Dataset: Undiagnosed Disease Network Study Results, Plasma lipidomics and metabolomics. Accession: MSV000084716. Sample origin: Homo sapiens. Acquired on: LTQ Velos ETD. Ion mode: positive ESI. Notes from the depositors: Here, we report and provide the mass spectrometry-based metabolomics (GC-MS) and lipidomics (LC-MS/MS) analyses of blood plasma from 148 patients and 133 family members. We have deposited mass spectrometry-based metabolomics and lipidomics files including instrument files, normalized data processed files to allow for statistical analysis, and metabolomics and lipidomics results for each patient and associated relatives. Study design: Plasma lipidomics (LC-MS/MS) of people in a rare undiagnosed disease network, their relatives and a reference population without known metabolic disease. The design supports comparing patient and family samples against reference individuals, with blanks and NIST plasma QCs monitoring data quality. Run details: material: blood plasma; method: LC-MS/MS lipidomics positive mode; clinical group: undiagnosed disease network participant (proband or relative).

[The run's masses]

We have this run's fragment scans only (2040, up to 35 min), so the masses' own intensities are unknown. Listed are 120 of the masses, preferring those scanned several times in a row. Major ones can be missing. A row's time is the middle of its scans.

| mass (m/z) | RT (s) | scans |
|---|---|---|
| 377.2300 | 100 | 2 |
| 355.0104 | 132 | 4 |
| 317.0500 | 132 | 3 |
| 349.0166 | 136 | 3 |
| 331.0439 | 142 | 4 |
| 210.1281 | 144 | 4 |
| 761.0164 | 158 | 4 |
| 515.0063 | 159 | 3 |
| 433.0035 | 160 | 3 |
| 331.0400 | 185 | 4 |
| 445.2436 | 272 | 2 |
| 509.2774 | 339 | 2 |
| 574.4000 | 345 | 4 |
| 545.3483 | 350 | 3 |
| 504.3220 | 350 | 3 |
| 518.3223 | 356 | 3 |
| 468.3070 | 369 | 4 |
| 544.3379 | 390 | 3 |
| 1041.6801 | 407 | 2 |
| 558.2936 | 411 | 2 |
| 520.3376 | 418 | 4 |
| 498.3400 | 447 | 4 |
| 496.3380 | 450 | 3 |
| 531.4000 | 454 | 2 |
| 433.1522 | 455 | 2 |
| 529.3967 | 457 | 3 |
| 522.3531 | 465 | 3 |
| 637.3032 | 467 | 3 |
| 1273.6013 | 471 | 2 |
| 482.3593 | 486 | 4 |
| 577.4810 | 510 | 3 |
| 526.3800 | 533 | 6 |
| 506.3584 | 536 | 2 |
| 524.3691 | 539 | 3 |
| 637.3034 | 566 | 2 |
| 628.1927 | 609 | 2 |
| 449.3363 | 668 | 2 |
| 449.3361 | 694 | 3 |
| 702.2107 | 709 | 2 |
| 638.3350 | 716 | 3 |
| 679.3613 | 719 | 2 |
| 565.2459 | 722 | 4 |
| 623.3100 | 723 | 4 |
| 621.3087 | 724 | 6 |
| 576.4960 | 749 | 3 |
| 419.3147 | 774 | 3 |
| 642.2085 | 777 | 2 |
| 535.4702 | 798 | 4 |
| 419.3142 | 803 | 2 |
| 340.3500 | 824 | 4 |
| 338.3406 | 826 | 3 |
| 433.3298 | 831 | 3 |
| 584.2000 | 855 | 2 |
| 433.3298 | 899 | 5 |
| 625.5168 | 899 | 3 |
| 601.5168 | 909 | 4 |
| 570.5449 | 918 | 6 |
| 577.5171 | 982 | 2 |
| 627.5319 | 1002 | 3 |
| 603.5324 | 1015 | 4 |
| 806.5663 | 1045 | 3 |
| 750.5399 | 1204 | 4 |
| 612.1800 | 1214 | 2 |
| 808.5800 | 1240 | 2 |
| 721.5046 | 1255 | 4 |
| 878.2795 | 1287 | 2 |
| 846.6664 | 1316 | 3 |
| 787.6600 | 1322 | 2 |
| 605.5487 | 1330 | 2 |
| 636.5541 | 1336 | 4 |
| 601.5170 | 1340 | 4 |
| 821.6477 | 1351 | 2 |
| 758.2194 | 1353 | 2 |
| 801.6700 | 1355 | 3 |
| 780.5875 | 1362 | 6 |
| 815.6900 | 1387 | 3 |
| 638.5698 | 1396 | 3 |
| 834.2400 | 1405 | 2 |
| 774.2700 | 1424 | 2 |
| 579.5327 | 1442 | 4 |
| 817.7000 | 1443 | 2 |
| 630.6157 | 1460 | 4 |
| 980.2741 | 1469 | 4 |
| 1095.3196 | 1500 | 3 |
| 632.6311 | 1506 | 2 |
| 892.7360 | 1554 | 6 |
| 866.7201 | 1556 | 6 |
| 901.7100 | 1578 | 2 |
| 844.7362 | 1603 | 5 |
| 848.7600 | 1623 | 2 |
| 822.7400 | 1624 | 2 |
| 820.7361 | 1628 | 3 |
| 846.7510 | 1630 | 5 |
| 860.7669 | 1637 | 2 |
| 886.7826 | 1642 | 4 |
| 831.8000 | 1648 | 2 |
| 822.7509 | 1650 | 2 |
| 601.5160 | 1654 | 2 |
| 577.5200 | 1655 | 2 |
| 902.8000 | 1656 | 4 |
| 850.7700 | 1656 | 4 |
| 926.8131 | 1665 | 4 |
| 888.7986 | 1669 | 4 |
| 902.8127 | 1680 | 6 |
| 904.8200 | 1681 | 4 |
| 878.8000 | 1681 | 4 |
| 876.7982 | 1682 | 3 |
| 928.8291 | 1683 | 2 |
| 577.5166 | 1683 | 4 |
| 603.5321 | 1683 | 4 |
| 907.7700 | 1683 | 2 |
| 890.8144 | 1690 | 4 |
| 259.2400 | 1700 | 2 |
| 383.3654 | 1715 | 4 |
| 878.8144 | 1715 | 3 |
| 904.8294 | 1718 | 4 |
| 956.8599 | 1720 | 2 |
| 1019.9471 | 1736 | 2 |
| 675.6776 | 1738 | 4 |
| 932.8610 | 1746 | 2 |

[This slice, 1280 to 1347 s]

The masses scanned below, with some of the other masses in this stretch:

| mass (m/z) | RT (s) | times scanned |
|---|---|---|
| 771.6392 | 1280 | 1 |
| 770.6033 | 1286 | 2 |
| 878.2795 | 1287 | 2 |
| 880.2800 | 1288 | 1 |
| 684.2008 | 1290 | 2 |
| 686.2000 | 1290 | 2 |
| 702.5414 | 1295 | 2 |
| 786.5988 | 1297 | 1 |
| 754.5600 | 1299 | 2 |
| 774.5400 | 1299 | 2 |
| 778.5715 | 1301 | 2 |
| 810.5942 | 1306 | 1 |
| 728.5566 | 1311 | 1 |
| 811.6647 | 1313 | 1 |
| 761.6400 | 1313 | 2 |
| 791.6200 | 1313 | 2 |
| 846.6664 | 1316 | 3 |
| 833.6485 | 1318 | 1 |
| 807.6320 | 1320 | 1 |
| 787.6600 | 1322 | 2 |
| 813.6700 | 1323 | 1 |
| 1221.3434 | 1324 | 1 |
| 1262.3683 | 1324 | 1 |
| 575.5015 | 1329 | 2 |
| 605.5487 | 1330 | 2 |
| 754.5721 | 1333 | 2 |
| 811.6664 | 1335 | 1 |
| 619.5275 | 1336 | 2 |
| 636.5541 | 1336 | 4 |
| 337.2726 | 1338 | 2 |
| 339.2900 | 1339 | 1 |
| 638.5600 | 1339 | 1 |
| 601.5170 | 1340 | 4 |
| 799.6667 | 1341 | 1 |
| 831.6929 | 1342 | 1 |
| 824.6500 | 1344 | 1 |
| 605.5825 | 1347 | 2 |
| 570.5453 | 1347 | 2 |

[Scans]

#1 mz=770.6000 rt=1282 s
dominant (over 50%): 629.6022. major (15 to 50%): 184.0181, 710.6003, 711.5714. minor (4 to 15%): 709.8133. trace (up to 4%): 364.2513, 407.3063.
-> Tentative composition C44H85NO7P+. A better scan would help confirm this.

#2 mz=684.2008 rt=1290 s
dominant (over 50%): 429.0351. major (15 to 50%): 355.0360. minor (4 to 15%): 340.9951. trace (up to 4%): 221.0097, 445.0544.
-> Reads as siloxane background ion. A better scan would help confirm this.

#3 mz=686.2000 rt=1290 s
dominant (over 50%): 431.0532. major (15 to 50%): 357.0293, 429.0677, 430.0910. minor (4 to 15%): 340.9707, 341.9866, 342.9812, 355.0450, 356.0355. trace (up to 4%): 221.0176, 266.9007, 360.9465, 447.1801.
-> Reads as siloxane background ion. A better scan would help confirm this.

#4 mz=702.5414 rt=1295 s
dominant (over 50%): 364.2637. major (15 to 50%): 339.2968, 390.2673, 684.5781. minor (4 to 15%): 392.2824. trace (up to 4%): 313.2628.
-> Composition C39H77NO7P+; not identified further. Likely class: Glycerophospholipids. A better scan would help confirm this.
Fragment ions:
  364.2637 C25H34NO+

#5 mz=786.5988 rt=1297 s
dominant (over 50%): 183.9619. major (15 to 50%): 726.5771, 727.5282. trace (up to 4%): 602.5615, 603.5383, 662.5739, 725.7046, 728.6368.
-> Tentative composition C44H85NO8P+. Much of the strong signal is not assigned to this ion.

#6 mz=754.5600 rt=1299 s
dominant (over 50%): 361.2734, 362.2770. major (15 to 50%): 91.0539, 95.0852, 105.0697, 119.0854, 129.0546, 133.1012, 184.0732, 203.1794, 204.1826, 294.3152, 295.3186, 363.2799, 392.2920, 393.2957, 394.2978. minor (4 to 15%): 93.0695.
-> Small ions: 133.1012 C10H13+, 129.0546 C6H9O3+, 119.0854 C9H11+, 105.0697 C8H9+, 95.0852 C7H11+, 93.0695 C7H9+, 91.0539 C7H7+. Possible markers: 91.0539 (benzyl or tropylium).

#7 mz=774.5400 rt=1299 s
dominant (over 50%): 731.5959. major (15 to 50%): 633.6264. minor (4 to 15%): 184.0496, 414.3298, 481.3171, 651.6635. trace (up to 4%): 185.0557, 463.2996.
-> Tentative composition C43H78NNaO7P+. This ion alone may not settle the call. Much of the strong signal is not assigned to this ion.

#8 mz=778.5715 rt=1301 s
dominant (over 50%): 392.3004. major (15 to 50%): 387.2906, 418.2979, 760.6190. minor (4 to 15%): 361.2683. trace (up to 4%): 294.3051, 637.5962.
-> Composition C45H81NO7P+; not identified further.

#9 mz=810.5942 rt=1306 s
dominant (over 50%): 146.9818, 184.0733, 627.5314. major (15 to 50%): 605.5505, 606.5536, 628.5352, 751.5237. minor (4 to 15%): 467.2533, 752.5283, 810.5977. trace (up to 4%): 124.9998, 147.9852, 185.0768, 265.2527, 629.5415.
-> Tentative composition C44H86NNaO8P+. A better scan would help confirm this.
Fragment ions:
  146.9818 C2H5NaO4P+
  467.2533 C23H41NaO6P+
  605.5505 C39H73O4+
  627.5314 C39H72NaO4+
  751.5237 C41H77NaO8P+
  810.5977 precursor

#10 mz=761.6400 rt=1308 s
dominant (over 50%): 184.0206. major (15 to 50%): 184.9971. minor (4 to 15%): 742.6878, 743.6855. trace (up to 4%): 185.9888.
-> Tentative composition C43H88N2O6P+. The selected precursor is its M+2 isotope peak.

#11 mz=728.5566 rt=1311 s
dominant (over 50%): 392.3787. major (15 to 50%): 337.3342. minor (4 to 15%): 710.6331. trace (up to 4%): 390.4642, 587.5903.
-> Tentative composition C41H79NO7P+. A better scan would help confirm this. Much of the strong signal is not assigned to this ion.

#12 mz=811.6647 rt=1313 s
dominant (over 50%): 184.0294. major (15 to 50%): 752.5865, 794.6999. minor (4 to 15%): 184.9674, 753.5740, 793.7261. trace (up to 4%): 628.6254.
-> Tentative composition C47H92N2O6P+. A better scan would help confirm this.

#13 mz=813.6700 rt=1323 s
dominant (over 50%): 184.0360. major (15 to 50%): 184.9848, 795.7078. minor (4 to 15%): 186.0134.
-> Tentative composition C45H93N2NaO6P+. The selected precursor is its M+2 isotope peak.

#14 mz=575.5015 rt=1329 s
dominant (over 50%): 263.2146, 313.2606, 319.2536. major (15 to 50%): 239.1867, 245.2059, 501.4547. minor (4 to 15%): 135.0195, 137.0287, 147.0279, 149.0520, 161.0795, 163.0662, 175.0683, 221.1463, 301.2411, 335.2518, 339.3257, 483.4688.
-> Composition C37H67O4+; not identified further. A better scan would help confirm this. Much of the strong signal is not assigned to this ion.

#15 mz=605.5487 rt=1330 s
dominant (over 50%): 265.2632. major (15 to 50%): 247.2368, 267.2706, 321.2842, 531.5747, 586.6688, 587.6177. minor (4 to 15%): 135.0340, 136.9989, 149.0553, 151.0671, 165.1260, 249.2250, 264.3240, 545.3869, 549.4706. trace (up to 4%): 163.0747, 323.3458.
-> Tentative composition C39H73O4+.

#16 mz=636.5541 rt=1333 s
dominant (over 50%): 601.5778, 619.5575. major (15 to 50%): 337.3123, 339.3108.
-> Reads as inorganic or metal-containing ion.

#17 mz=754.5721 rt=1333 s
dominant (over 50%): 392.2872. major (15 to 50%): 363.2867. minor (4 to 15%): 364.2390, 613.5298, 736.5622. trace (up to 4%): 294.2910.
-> Composition C43H81NO7P+; not identified further.

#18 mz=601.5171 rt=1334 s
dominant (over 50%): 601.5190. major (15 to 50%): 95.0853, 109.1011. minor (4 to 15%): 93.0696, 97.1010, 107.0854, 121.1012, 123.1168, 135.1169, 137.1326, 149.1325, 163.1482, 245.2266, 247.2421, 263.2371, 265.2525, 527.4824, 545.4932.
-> Tentative composition C39H69O4+.
Fragment ions:
  93.0696 C7H9+
  95.0853 C7H11+
  97.1010 C7H13+
  107.0854 C8H11+
  109.1011 C8H13+
  121.1012 C9H13+
  123.1168 C9H15+
  135.1169 C10H15+
  137.1326 C10H17+
  149.1325 C11H17+
  163.1482 C12H19+
  245.2266 C18H29+
  247.2421 C18H31+
  263.2371 C18H31O+
  265.2525 C18H33O+
  527.4824 C36H63O2+
  545.4932 C36H65O3+
  601.5190 precursor

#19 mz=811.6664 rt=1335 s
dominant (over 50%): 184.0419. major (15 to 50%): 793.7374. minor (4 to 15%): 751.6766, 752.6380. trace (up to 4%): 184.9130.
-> Tentative composition C45H93N2NaO6P+. A better scan would help confirm this.

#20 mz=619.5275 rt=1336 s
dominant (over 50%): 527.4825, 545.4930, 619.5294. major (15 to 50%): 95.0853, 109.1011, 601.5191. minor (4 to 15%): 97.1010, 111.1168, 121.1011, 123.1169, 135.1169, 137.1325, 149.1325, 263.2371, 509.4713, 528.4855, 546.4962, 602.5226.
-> Likely formula C39H70O5 ([M+H]+, ion C39H71O5+).
Fragment ions:
  95.0853 C7H11+
  97.1010 C7H13+
  109.1011 C8H13+
  111.1168 C8H15+
  121.1011 C9H13+
  123.1169 C9H15+
  135.1169 C10H15+
  137.1325 C10H17+
  149.1325 C11H17+
  263.2371 C18H31O+
  509.4713 C36H61O+
  527.4825 C36H63O2+
  545.4930 C36H65O3+
  601.5191 C39H69O4+
  619.5294 precursor

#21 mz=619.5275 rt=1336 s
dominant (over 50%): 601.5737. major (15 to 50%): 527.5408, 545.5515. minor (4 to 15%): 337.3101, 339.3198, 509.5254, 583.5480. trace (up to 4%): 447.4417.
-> Tentative composition C39H71O5+. A better scan would help confirm this. Much of the strong signal is not assigned to this ion.

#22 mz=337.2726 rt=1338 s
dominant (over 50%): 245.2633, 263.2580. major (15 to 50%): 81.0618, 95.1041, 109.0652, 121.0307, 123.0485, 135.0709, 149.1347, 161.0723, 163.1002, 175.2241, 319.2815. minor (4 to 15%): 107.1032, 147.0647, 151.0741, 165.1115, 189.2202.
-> Tentative composition C21H37O3+. Much of the strong signal is not assigned to this ion.

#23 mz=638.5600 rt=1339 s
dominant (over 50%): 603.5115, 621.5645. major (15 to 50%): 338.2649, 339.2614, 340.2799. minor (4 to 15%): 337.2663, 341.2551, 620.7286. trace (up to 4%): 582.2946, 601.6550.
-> Tentative composition C39H74NO5+. The selected precursor is its M+2 isotope peak.

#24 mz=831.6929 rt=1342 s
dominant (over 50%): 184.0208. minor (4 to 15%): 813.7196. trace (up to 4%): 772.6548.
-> Tentative composition C47H96N2O7P+. A better scan would help confirm this. Much of the strong signal is not assigned to this ion.

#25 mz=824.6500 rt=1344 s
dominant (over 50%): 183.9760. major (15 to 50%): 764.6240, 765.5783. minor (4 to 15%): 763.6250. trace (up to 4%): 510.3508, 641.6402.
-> Composition C48H91NO7P+; not identified further. A better scan would help confirm this.
Fragment ions:
  765.5783 C45H82O7P+

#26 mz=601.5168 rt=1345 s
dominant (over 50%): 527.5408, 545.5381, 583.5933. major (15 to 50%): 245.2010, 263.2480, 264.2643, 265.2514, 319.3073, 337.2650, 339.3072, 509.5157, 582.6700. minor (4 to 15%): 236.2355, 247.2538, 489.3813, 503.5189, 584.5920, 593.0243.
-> Comes out with scan 20, and the two masses fit one molecule, C39H70O5, as [M+H]+ there and [M+H-H2O]+ here. That would make the ion C39H69O4+.

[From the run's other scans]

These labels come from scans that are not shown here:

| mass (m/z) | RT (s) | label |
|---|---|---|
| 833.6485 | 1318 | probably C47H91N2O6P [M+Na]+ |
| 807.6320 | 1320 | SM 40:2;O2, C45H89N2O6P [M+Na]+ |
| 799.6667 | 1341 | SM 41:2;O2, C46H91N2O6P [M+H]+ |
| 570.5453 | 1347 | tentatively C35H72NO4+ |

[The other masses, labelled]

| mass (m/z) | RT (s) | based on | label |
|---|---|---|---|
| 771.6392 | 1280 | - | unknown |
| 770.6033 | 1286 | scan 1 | tentatively C44H85NO7P+ |
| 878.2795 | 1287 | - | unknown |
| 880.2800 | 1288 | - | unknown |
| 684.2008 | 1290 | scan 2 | probably a siloxane background ion |
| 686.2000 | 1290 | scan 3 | probably a siloxane background ion |
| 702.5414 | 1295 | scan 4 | probably C39H77NO7P+ |
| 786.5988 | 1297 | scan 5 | tentatively C44H85NO8P+ (the spectrum may be mixed) |
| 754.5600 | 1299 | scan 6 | unknown |
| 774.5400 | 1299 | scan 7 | tentatively C43H78NNaO7P+ (the spectrum may be mixed) |
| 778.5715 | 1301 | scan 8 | probably C45H81NO7P+ |
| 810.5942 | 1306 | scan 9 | tentatively C44H86NNaO8P+ |
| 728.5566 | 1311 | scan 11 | tentatively C41H79NO7P+ (the spectrum may be mixed) |
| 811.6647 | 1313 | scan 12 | tentatively C47H92N2O6P+ |
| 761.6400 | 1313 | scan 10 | perhaps an isotope peak of C43H88N2O6P+ |
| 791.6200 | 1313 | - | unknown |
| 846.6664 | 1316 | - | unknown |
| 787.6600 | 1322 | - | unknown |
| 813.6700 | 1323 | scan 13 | perhaps an isotope peak of C45H93N2NaO6P+ |
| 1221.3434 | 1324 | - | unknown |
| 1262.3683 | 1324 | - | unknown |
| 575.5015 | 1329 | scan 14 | probably C37H67O4+ (the spectrum may be mixed) |
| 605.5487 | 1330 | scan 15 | tentatively C39H73O4+ |
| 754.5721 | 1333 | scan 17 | probably C43H81NO7P+ |
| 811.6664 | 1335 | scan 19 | tentatively C45H93N2NaO6P+ |
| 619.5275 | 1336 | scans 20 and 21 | probably C39H70O5 [M+H]+ |
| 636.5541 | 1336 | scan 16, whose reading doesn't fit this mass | unknown |
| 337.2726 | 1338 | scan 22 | tentatively C21H37O3+ (the spectrum may be mixed) |
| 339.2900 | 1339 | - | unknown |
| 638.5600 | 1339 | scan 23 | perhaps an isotope peak of C39H74NO5+ |
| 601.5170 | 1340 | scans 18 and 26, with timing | probably [M+H-H2O]+ of the molecule that gives 619.5275 (C39H70O5) |
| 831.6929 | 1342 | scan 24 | tentatively C47H96N2O7P+ (the spectrum may be mixed) |
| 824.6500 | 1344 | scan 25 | probably C48H91NO7P+ |
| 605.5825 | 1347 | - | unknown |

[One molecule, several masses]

- At 1336 s, 2 masses probably come from one molecule, C39H70O5: 619.5275 [M+H]+ and 601.5170 [M+H-H2O]+.